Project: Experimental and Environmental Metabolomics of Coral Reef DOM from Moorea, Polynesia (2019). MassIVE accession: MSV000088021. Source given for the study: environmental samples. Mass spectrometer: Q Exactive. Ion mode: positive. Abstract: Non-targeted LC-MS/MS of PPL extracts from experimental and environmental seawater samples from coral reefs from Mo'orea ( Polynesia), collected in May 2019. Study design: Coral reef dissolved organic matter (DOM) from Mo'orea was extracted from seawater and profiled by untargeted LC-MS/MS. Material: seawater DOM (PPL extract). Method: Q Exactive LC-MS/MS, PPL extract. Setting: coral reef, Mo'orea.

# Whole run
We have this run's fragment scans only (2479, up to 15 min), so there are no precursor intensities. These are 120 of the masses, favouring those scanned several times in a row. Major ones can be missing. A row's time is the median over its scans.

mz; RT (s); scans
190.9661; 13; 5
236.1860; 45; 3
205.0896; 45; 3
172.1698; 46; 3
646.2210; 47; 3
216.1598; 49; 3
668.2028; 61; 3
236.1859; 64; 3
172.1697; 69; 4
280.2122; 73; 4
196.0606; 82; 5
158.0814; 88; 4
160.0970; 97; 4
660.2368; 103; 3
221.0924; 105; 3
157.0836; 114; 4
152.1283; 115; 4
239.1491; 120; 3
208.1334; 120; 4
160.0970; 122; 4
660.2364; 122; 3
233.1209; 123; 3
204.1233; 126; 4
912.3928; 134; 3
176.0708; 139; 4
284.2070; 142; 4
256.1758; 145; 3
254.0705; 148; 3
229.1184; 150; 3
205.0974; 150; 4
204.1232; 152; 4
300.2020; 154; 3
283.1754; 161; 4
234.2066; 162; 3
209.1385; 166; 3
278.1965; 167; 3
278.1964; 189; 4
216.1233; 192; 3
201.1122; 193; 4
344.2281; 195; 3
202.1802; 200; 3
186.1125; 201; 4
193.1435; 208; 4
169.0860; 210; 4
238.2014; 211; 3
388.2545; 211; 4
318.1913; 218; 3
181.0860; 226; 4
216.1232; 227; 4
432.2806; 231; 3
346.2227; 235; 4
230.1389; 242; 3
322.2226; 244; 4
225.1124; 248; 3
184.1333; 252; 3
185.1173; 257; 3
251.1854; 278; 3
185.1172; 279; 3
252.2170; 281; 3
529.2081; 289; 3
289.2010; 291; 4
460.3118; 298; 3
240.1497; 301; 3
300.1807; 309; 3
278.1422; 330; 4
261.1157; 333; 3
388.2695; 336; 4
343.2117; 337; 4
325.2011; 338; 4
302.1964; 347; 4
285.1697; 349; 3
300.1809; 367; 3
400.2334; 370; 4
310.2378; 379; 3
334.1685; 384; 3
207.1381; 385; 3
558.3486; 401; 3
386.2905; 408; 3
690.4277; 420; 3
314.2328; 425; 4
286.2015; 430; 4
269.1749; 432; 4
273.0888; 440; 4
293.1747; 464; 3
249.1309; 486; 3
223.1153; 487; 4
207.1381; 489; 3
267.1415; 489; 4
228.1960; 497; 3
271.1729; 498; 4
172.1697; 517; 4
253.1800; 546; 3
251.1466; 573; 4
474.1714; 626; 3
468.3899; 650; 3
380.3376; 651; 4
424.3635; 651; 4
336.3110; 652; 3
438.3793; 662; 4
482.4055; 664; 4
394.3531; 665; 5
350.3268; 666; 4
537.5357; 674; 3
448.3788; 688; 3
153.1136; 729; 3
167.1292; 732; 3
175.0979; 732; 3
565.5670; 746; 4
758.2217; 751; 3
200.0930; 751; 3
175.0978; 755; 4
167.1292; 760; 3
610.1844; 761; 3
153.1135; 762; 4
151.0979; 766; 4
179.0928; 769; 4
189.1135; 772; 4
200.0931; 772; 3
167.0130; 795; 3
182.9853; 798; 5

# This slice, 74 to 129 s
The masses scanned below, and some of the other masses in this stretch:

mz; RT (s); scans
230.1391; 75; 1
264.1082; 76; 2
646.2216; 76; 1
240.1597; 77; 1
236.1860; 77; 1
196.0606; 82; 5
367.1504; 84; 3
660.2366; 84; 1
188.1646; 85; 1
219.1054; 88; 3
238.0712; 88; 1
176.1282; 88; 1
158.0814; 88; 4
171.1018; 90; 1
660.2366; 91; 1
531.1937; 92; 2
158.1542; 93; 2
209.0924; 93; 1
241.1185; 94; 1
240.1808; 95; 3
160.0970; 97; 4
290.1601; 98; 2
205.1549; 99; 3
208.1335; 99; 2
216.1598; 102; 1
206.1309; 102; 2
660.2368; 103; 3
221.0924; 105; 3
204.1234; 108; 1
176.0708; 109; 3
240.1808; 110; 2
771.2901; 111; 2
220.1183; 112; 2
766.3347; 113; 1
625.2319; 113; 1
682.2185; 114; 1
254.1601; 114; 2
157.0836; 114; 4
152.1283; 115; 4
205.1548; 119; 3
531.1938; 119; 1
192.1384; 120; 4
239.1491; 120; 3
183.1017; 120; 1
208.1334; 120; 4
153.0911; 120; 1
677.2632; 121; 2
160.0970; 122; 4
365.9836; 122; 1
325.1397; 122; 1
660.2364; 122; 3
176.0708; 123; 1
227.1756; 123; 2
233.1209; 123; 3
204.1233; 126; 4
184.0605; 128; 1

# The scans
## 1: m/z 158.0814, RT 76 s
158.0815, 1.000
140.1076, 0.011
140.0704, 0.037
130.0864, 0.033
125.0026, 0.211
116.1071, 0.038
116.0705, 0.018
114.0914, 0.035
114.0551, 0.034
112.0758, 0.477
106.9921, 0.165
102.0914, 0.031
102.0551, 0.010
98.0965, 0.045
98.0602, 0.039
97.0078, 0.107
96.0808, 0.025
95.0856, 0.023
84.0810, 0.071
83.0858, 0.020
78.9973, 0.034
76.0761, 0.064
Likely formula C7H11NO3 ([M+H]+, ion C7H12NO3+). Confidence 0.88.
Assigned peaks: m/z 158.0815 C7H12NO3+ precursor; m/z 140.0704 C7H10NO2+ loss of H2O; m/z 130.0864 C6H12NO2+ loss of CO; m/z 114.0914 C6H12NO+ loss of CO2; m/z 114.0551 C5H8NO2+ loss of C2H4O; m/z 112.0758 C6H10NO+ loss of CH2O2; m/z 102.0914 C5H12NO+ loss of C2O2; m/z 98.0602 C5H8NO+ loss of C2H4O2; m/z 96.0808 C6H10N+ loss of CH2O3; m/z 84.0810 C5H10N+ loss of C2H2O3; m/z 83.0858 C6H11+ loss of CHNO3; m/z 76.0761 C3H10NO+ loss of C4H2O2
Ranked candidates for C7H11NO3 [M+H]+: N-acetylproline, CC(=O)N1CCCC1C(=O)O (0.33); none of these (0.67)

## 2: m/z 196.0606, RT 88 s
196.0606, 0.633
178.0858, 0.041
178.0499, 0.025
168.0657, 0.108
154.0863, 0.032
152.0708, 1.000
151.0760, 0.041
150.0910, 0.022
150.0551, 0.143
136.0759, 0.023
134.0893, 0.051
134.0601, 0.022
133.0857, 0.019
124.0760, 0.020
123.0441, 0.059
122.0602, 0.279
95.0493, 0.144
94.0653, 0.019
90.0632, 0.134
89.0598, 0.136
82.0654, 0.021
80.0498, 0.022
Composition C9H10NO4+; not identified further. Confidence 1.00.
Assigned peaks: m/z 196.0606 C9H10NO4+ precursor; m/z 168.0657 C8H10NO3+ loss of CO; m/z 152.0708 C8H10NO2+ loss of CO2; m/z 150.0551 C8H8NO2+ loss of CH2O2; m/z 123.0441 C7H7O2+ loss of C2H3NO2; m/z 122.0602 C7H8NO+ loss of C2H2O3; m/z 95.0493 C6H7O+ loss of C3H3NO3

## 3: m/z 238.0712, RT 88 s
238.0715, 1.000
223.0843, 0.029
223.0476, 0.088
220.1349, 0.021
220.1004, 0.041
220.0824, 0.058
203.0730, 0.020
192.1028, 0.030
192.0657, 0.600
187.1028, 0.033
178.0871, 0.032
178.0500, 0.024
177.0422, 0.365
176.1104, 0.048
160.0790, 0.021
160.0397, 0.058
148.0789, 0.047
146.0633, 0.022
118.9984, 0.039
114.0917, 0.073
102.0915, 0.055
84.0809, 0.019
Likely formula C11H11NO5 ([M+H]+, ion C11H12NO5+). Confidence 0.81.
Assigned peaks: m/z 238.0715 C11H12NO5+ precursor; m/z 223.0476 C10H9NO5+•; m/z 192.0657 C10H10NO3+ loss of CH2O2; m/z 178.0500 C9H8NO3+ loss of C2H4O2; m/z 177.0422 C9H7NO3+•; m/z 160.0397 C9H6NO2+ loss of C2H6O3; m/z 118.9984 C3H3O5+ loss of C8H9N

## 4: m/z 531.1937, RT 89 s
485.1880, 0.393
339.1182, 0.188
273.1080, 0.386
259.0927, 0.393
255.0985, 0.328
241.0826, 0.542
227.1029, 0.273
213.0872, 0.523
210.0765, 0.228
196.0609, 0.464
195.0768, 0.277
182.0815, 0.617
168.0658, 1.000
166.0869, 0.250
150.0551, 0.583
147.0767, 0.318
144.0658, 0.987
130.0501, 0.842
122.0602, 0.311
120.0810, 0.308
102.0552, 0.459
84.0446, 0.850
Likely formula C21H30N4O12 ([M+H]+, ion C21H31N4O12+). Confidence 0.91. Class: Carboxylic acids and derivatives.
Assigned peaks: m/z 485.1880 C20H29N4O10+ loss of CH2O2; m/z 339.1182 C15H19N2O7+ loss of C6H12N2O5; m/z 273.1080 C11H17N2O6+; m/z 259.0927 C10H15N2O6+; m/z 255.0985 C11H15N2O5+; m/z 241.0826 C10H13N2O5+; m/z 227.1029 C10H15N2O4+; m/z 213.0872 C9H13N2O4+; m/z 210.0765 C10H12NO4+; m/z 196.0609 C9H10NO4+; m/z 195.0768 C9H11N2O3+; m/z 182.0815 C9H12NO3+; m/z 168.0658 C8H10NO3+; m/z 166.0869 C9H12NO2+; m/z 150.0551 C8H8NO2+; m/z 147.0767 C5H11N2O3+; m/z 144.0658 C6H10NO3+; m/z 130.0501 C5H8NO3+; m/z 122.0602 C7H8NO+; m/z 120.0810 C8H10N+; m/z 102.0552 C4H8NO2+; m/z 84.0446 C4H6NO+

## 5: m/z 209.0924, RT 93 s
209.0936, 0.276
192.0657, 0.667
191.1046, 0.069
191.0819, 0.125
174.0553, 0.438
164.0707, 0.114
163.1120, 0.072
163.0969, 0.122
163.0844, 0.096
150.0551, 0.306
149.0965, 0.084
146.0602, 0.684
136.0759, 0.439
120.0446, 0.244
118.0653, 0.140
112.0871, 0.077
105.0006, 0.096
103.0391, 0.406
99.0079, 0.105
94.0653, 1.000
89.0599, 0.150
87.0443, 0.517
Formula C10H12N2O3, ion [M+H]+. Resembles Kynurenine (Nc1ccccc1C(=O)CC(N)C(=O)O) but not peak for peak; possibly an isomer.
Assigned peaks: m/z 209.0936 C10H13N2O3+ precursor; m/z 192.0657 C10H10NO3+ loss of NH3; m/z 174.0553 C10H8NO2+ loss of H2O + NH3; m/z 164.0707 C9H10NO2+ loss of CH3NO; m/z 150.0551 C8H8NO2+ loss of C2H5NO; m/z 146.0602 C9H8NO+ loss of CH5NO2; m/z 136.0759 C8H10NO+ loss of C2H3NO2; m/z 120.0446 C7H6NO+ loss of C3H7NO2; m/z 118.0653 C8H8N+ loss of C2H5NO3; m/z 99.0079 C4H3O3+ loss of C6H10N2; m/z 94.0653 C6H8N+ loss of C4H5NO3

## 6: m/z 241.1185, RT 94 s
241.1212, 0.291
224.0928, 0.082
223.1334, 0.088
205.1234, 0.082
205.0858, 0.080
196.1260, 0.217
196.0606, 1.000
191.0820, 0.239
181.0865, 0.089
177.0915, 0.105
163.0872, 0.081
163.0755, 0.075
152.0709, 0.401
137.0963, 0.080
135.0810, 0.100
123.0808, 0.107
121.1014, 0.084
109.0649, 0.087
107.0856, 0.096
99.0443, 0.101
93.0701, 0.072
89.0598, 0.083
Ion formula probably C11H17N2O4+. Confidence 0.88.
Assigned peaks: m/z 241.1212 C11H17N2O4+ precursor; m/z 224.0928 C11H14NO4+ loss of NH3; m/z 196.0606 C9H10NO4+ loss of C2H7N; m/z 191.0820 C10H11N2O2+; m/z 181.0865 C10H13O3+ loss of CH4N2O; m/z 163.0872 C9H11N2O+ loss of C2H6O3; m/z 163.0755 C10H11O2+ loss of CH6N2O2; m/z 152.0709 C8H10NO2+ loss of C3H7NO2; m/z 137.0963 C9H13O+ loss of C2H4N2O3; m/z 135.0810 C9H11O+ loss of C2H6N2O3; m/z 123.0808 C8H11O+ loss of C3H6N2O3; m/z 109.0649 C7H9O+ loss of C4H8N2O3; m/z 107.0856 C8H11+ loss of C3H6N2O4; m/z 99.0443 C5H7O2+ loss of C6H10N2O2; m/z 93.0701 C7H9+ loss of C4H8N2O4; m/z 89.0598 C4H9O2+ loss of C7H8N2O2

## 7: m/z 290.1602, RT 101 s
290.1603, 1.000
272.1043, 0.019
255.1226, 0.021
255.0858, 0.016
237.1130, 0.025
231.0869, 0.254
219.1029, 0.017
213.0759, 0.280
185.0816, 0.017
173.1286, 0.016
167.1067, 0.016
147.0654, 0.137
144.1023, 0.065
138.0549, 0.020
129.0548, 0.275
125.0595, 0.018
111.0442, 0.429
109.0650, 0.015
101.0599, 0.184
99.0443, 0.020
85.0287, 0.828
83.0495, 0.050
acylcarnitine; CAR 6:1;O2; C13H23NO6; [M+H]+.
Assigned peaks: m/z 290.1603 C13H24NO6+ precursor; m/z 231.0869 C10H15O6+ loss of C3H9N; m/z 213.0759 C10H13O5+; m/z 147.0654 C6H11O4+ loss of C7H13NO2; m/z 144.1023 C7H14NO2+ loss of C6H10O4; m/z 129.0548 C6H9O3+ loss of C7H15NO3; m/z 111.0442 C6H7O2+ loss of C7H17NO4; m/z 101.0599 C5H9O2+ loss of C8H15NO4; m/z 85.0287 C4H5O2+; m/z 83.0495 C5H7O+

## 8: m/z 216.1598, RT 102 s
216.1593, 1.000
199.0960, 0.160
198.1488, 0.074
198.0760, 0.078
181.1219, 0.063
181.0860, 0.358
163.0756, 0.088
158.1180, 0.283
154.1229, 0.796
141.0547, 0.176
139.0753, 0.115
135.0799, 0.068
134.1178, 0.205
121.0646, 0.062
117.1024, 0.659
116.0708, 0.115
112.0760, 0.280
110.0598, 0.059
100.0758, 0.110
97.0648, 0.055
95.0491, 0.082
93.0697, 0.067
Likely formula C11H21NO3 ([M+H]+, ion C11H22NO3+). Confidence 0.85.
Assigned peaks: m/z 216.1593 C11H22NO3+ precursor; m/z 198.1488 C11H20NO2+ loss of H2O; m/z 181.1219 C11H17O2+ loss of H2O + NH3; m/z 158.1180 C8H16NO2+ loss of C3H6O; m/z 154.1229 C9H16NO+ loss of C2H6O2; m/z 139.0753 C8H11O2+; m/z 135.0799 C9H11O+; m/z 134.1178 C6H16NO2+ loss of C5H6O; m/z 121.0646 C8H9O+; m/z 116.0708 C5H10NO2+ loss of C6H12O; m/z 112.0760 C6H10NO+ loss of C5H12O2; m/z 110.0598 C6H8NO+; m/z 100.0758 C5H10NO+ loss of C6H12O2; m/z 97.0648 C6H9O+ loss of C5H13NO2; m/z 95.0491 C6H7O+; m/z 93.0697 C7H9+

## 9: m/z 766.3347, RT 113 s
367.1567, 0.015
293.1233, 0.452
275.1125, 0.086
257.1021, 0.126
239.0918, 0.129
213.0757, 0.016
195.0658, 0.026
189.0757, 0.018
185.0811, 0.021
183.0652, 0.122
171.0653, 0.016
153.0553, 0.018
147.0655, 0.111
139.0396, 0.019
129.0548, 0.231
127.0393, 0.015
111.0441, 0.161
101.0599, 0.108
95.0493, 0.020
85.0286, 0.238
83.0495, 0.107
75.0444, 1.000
Likely formula C30H52O21 ([M+NH4]+, ion C30H56NO21+). Confidence 0.89. Class: Organooxygen compounds. This ion alone may not settle the call.
Assigned peaks: m/z 293.1233 C12H21O8+; m/z 275.1125 C12H19O7+; m/z 257.1021 C12H17O6+; m/z 239.0918 C12H15O5+; m/z 183.0652 C9H11O4+; m/z 147.0655 C6H11O4+; m/z 129.0548 C6H9O3+; m/z 111.0441 C6H7O2+; m/z 101.0599 C5H9O2+; m/z 85.0286 C4H5O2+; m/z 83.0495 C5H7O+; m/z 75.0444 C3H7O2+

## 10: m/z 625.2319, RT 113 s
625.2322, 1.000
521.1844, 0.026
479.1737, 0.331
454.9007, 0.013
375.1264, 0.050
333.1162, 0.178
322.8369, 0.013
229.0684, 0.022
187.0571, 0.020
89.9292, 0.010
Tentatively CC1OC(OC2C(OC3C(OC4C(O)OC(C)C(O)C4O)OC(C)C(O)C3O)OC(C)C(O)C2O)C(O)C(O)C1O or a related isomer (C24H42O17, [M+Na]+). Confidence 0.52.
Assigned peaks: m/z 625.2322 C24H42NaO17+ precursor; m/z 521.1844 C20H34NaO14+ loss of C4H8O3; m/z 479.1737 C18H32NaO13+ loss of C6H10O4; m/z 375.1264 C14H24NaO10+; m/z 333.1162 C12H22NaO9+; m/z 229.0684 C8H14NaO6+; m/z 187.0571 C6H12NaO5+

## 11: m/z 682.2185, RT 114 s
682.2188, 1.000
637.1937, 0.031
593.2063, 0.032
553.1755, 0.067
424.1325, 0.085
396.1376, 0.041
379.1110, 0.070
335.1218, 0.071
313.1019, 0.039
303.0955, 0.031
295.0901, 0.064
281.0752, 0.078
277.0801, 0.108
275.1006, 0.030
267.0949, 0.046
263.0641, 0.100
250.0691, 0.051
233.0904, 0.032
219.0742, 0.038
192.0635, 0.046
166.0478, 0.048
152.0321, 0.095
Likely formula C26H37N5O15 ([M+Na]+, ion C26H37N5NaO15+). This ion alone may not settle the call. Confidence 0.80.
Assigned peaks: m/z 682.2188 C26H37N5NaO15+ precursor; m/z 593.2063 C24H34N4NaO12+ loss of C2H3NO3; m/z 553.1755 C21H30N4NaO12+ loss of C5H7NO3; m/z 335.1218 C14H20N2NaO6+; m/z 303.0955 C13H16N2NaO5+; m/z 295.0901 C11H16N2NaO6+; m/z 281.0752 C10H14N2NaO6+; m/z 277.0801 C11H14N2NaO5+; m/z 275.1006 C12H16N2NaO4+; m/z 267.0949 C10H16N2NaO5+; m/z 263.0641 C10H12N2NaO5+; m/z 250.0691 C10H13NNaO5+; m/z 233.0904 C10H14N2NaO3+; m/z 219.0742 C9H12N2NaO3+; m/z 192.0635 C8H11NNaO3+; m/z 166.0478 C6H9NNaO3+; m/z 152.0321 C5H7NNaO3+

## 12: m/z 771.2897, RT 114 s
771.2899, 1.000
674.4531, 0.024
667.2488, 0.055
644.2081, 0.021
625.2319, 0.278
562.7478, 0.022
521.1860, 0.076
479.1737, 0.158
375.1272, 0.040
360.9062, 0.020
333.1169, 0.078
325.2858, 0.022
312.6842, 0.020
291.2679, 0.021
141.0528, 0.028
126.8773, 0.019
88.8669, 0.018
Comes out with scan 9, and together they fit one molecule, C30H52O21, as [M+NH4]+ there and [M+Na]+ here. The ion is then C30H52NaO21+.
Assigned peaks: m/z 771.2899 C30H52NaO21+ precursor; m/z 625.2319 C24H42NaO17+ loss of C6H10O4; m/z 479.1737 C18H32NaO13+; m/z 375.1272 C14H24NaO10+; m/z 333.1169 C12H22NaO9+; m/z 291.2679 C20H35O+; m/z 141.0528 C5H10NaO3+

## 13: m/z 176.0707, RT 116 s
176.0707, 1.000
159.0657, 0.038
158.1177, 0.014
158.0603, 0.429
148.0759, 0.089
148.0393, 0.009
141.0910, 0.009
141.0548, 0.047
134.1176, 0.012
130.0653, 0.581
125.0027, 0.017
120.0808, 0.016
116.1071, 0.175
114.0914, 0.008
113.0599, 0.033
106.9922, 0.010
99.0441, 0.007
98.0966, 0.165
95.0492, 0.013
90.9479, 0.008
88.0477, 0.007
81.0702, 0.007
Likely formula C10H9NO2 ([M+H]+, ion C10H10NO2+). Confidence 0.94.
Assigned peaks: m/z 176.0707 C10H10NO2+ precursor; m/z 158.0603 C10H8NO+ loss of H2O; m/z 148.0759 C9H10NO+ loss of CO; m/z 130.0653 C9H8N+ loss of CH2O2

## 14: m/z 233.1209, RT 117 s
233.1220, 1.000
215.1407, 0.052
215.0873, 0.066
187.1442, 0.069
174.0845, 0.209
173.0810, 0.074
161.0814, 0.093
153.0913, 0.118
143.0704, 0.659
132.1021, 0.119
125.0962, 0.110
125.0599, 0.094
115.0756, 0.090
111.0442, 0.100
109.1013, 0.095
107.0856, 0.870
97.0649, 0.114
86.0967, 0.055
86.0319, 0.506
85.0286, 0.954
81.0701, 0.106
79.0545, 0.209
By mass alone: 143.0704 C7H11O3+, 125.0962 C8H13O+, 115.0756 C6H11O2+, 109.1013 C8H13+, 97.0649 C6H9O+, 85.0286 C4H5O2+, 81.0701 C6H9+. Formula: undetermined. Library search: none.

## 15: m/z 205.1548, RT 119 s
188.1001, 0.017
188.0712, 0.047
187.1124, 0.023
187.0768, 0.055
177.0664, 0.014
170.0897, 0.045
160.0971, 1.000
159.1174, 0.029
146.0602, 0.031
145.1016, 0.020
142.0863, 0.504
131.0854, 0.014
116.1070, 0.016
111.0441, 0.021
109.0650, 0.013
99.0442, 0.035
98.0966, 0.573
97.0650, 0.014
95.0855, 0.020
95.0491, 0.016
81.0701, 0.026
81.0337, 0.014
Composition C9H21N2O3+; not identified further. Confidence 1.00.
Assigned peaks: m/z 160.0971 C7H14NO3+ loss of C2H7N; m/z 142.0863 C7H12NO2+; m/z 98.0966 C6H12N+ loss of C3H9NO3

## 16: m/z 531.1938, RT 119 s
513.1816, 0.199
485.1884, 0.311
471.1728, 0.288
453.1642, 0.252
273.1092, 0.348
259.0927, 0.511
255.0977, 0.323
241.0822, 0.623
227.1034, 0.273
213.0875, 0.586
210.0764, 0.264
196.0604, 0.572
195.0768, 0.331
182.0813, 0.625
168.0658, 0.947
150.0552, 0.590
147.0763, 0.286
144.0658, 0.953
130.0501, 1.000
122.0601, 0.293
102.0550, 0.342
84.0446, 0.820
Likely formula C21H30N4O12 ([M+H]+, ion C21H31N4O12+). Confidence 0.91.
Assigned peaks: m/z 485.1884 C20H29N4O10+ loss of CH2O2; m/z 471.1728 C19H27N4O10+ loss of C2H4O2; m/z 273.1092 C11H17N2O6+; m/z 259.0927 C10H15N2O6+; m/z 255.0977 C11H15N2O5+; m/z 241.0822 C10H13N2O5+; m/z 227.1034 C10H15N2O4+; m/z 213.0875 C9H13N2O4+; m/z 210.0764 C10H12NO4+; m/z 196.0604 C9H10NO4+; m/z 195.0768 C9H11N2O3+; m/z 182.0813 C9H12NO3+; m/z 168.0658 C8H10NO3+; m/z 150.0552 C8H8NO2+; m/z 147.0763 C5H11N2O3+; m/z 144.0658 C6H10NO3+; m/z 130.0501 C5H8NO3+; m/z 122.0601 C7H8NO+; m/z 102.0550 C4H8NO2+; m/z 84.0446 C4H6NO+

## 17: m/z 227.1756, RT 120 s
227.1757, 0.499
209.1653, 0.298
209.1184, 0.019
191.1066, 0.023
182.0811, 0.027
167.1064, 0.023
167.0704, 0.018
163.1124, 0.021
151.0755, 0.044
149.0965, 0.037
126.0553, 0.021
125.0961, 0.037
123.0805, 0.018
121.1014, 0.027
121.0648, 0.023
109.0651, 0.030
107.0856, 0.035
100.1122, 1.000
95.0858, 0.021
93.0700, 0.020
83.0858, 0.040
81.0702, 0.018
Composition C12H23N2O2+; not identified further. Confidence 1.00.
Assigned peaks: m/z 227.1757 C12H23N2O2+ precursor; m/z 209.1653 C12H21N2O+ loss of H2O; m/z 100.1122 C6H14N+ loss of C6H9NO2; m/z 83.0858 C6H11+ loss of C6H12N2O2

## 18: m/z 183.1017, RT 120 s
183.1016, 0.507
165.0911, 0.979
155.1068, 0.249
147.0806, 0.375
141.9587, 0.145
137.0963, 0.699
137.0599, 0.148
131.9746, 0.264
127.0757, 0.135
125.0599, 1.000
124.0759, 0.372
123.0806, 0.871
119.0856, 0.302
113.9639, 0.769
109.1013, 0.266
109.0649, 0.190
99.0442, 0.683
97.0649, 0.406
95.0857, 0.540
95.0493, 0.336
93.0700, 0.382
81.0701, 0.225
Composition C10H15O3+; not identified further. May be an in-source fragment. Confidence 1.00.
Assigned peaks: m/z 183.1016 C10H15O3+ precursor; m/z 165.0911 C10H13O2+ loss of H2O; m/z 155.1068 C9H15O2+ loss of CO; m/z 147.0806 C10H11O+ loss of 2 H2O; m/z 137.0963 C9H13O+ loss of CH2O2; m/z 137.0599 C8H9O2+ loss of C2H6O; m/z 127.0757 C7H11O2+ loss of C3H4O; m/z 125.0599 C7H9O2+ loss of C3H6O; m/z 123.0806 C8H11O+ loss of C2H4O2; m/z 119.0856 C9H11+ loss of CH2O2 + H2O; m/z 109.1013 C8H13+ loss of C2H2O3; m/z 109.0649 C7H9O+ loss of C3H6O2; m/z 99.0442 C5H7O2+ loss of C5H8O; m/z 97.0649 C6H9O+ loss of C4H6O2; m/z 95.0857 C7H11+ loss of C3H4O3; m/z 95.0493 C6H7O+ loss of C4H8O2; m/z 93.0700 C7H9+ loss of C3H6O3; m/z 81.0701 C6H9+ loss of C4H6O3

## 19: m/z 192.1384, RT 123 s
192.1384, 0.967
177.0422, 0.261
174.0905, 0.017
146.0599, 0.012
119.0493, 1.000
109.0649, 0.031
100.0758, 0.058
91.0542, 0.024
Composition C12H18NO+; not identified further. Confidence 1.00. Class: Benzene and substituted derivatives.
Assigned peaks: m/z 192.1384 C12H18NO+ precursor; m/z 119.0493 C8H7O+ loss of C4H11N; m/z 100.0758 C5H10NO+ loss of C7H8

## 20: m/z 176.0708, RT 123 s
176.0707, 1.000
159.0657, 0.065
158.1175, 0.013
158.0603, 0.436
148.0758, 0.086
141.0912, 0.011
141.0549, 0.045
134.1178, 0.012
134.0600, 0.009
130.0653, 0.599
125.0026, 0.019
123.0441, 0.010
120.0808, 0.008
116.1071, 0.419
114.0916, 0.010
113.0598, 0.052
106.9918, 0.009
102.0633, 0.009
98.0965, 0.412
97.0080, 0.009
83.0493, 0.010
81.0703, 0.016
Likely formula C10H9NO2 ([M+H]+, ion C10H10NO2+). Confidence 0.94.
Assigned peaks: m/z 176.0707 C10H10NO2+ precursor; m/z 158.0603 C10H8NO+ loss of H2O; m/z 148.0758 C9H10NO+ loss of CO; m/z 130.0653 C9H8N+ loss of CH2O2

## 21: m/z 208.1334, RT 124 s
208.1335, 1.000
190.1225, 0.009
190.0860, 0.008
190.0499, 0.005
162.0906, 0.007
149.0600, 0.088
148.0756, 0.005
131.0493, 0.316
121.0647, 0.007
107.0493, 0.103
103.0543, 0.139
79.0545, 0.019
Composition C12H18NO2+; not identified further. Confidence 1.00.
Assigned peaks: m/z 208.1335 C12H18NO2+ precursor; m/z 149.0600 C9H9O2+ loss of C3H9N; m/z 131.0493 C9H7O+; m/z 107.0493 C7H7O+ loss of C5H11NO; m/z 103.0543 C8H7+ loss of C4H11NO2; m/z 79.0545 C6H7+ loss of C6H11NO2

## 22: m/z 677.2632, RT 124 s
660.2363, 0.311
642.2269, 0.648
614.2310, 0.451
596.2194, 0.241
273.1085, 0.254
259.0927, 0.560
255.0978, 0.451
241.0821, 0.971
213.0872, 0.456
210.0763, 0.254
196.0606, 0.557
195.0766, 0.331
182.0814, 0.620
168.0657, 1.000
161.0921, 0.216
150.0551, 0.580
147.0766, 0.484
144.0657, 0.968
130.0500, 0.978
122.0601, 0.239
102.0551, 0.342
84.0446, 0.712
Ion formula probably C26H41N6O15+. Confidence 0.55.
Assigned peaks: m/z 660.2363 C26H38N5O15+ loss of NH3; m/z 642.2269 C26H36N5O14+ loss of H2O + NH3; m/z 614.2310 C25H36N5O13+ loss of CH5NO2; m/z 596.2194 C25H34N5O12+; m/z 273.1085 C11H17N2O6+; m/z 259.0927 C10H15N2O6+; m/z 255.0978 C11H15N2O5+; m/z 241.0821 C10H13N2O5+; m/z 213.0872 C9H13N2O4+; m/z 210.0763 C10H12NO4+; m/z 196.0606 C9H10NO4+; m/z 195.0766 C9H11N2O3+; m/z 182.0814 C9H12NO3+; m/z 168.0657 C8H10NO3+; m/z 161.0921 C6H13N2O3+; m/z 150.0551 C8H8NO2+; m/z 147.0766 C5H11N2O3+; m/z 144.0657 C6H10NO3+; m/z 130.0500 C5H8NO3+; m/z 122.0601 C7H8NO+; m/z 102.0551 C4H8NO2+; m/z 84.0446 C4H6NO+

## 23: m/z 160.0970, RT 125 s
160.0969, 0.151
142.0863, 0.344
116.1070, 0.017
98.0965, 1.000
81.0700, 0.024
Likely formula C7H13NO3 ([M+H]+, ion C7H14NO3+). Confidence 0.93.
Assigned peaks: m/z 160.0969 C7H14NO3+ precursor; m/z 142.0863 C7H12NO2+ loss of H2O; m/z 98.0965 C6H12N+ loss of CH2O3

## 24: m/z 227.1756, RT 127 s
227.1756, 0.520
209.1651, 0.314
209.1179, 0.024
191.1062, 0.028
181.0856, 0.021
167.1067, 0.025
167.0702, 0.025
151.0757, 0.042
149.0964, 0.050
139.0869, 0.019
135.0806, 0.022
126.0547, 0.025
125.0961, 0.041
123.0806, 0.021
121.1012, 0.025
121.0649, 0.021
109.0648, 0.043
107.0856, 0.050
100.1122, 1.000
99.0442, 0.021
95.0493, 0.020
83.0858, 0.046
Composition C12H23N2O2+; not identified further. Confidence 1.00.
Assigned peaks: m/z 227.1756 C12H23N2O2+ precursor; m/z 209.1651 C12H21N2O+ loss of H2O; m/z 149.0964 C10H13O+; m/z 125.0961 C8H13O+ loss of C4H10N2O; m/z 109.0648 C7H9O+ loss of C5H14N2O; m/z 107.0856 C8H11+ loss of C4H12N2O2; m/z 100.1122 C6H14N+ loss of C6H9NO2; m/z 83.0858 C6H11+ loss of C6H12N2O2

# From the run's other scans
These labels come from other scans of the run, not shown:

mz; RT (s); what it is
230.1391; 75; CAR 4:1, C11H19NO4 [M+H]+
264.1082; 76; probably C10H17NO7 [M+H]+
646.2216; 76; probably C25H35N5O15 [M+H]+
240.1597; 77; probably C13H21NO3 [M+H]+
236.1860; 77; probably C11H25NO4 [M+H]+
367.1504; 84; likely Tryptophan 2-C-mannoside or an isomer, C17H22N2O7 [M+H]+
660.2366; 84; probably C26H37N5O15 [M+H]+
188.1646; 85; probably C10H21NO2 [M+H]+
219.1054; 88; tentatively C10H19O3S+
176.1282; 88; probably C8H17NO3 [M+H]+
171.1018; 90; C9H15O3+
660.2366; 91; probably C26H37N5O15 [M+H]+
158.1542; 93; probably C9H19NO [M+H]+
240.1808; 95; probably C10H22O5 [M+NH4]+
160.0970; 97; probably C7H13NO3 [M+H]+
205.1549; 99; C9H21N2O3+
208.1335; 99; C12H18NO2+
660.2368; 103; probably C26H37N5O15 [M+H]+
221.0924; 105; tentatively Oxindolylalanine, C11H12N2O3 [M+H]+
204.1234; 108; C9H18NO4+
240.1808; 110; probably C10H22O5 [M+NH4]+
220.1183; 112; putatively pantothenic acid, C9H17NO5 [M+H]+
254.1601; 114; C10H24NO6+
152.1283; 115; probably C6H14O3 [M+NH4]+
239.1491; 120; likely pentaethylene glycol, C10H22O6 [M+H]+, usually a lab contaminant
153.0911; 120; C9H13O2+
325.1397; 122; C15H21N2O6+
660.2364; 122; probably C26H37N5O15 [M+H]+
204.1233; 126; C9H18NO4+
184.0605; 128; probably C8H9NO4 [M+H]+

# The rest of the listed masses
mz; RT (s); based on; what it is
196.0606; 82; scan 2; C9H10NO4+
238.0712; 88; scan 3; probably C11H11NO5 [M+H]+
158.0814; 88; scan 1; probably C7H11NO3 [M+H]+
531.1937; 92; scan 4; probably C21H30N4O12 [M+H]+
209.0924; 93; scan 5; tentatively Kynurenine or an isomer, C10H12N2O3 [M+H]+
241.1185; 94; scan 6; tentatively C11H17N2O4+
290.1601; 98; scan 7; CAR 6:1;O2, C13H23NO6 [M+H]+
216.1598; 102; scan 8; probably C11H21NO3 [M+H]+
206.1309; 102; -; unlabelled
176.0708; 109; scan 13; probably C10H9NO2 [M+H]+
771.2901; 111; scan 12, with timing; probably [M+Na]+ of the molecule that gives 766.3347 (C30H52O21)
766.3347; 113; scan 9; probably C30H52O21 [M+NH4]+
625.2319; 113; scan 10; tentatively CC1OC(OC2C(OC3C(OC4C(O)OC(C)C(O)C4O)OC(C)C(O)C3O)OC(C)C(O)C2O)C(O)C(O)C1O or an isomer, C24H42O17 [M+Na]+
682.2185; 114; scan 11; probably C26H37N5O15 [M+Na]+
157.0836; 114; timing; probably [M+Na]+ of the molecule that gives 152.1283 (C6H14O3)
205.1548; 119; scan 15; C9H21N2O3+
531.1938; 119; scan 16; probably C21H30N4O12 [M+H]+
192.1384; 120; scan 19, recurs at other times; C12H18NO+ (perhaps background, or a peak's tail)
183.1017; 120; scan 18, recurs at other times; C10H15O3+ (perhaps background, or a peak's tail)
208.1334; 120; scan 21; C12H18NO2+
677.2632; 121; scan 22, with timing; probably [M+NH4]+ of the molecule that gives 660.2364 (C26H37N5O15)
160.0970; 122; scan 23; probably C7H13NO3 [M+H]+
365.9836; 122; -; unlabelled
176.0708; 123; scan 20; probably C10H9NO2 [M+H]+
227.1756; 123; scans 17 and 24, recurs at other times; C12H23N2O2+ (perhaps background, or a peak's tail)
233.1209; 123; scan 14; unlabelled

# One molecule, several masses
- At 113 s, 2 masses probably come from one molecule, C30H52O21: 766.3347 [M+NH4]+ and 771.2901 [M+Na]+.
- At 115 s, 2 masses probably come from one molecule, C6H14O3: 152.1283 [M+NH4]+ and 157.0836 [M+Na]+.
- At 122 s, 2 masses probably come from one molecule, C26H37N5O15: 660.2364 [M+H]+ and 677.2632 [M+NH4]+.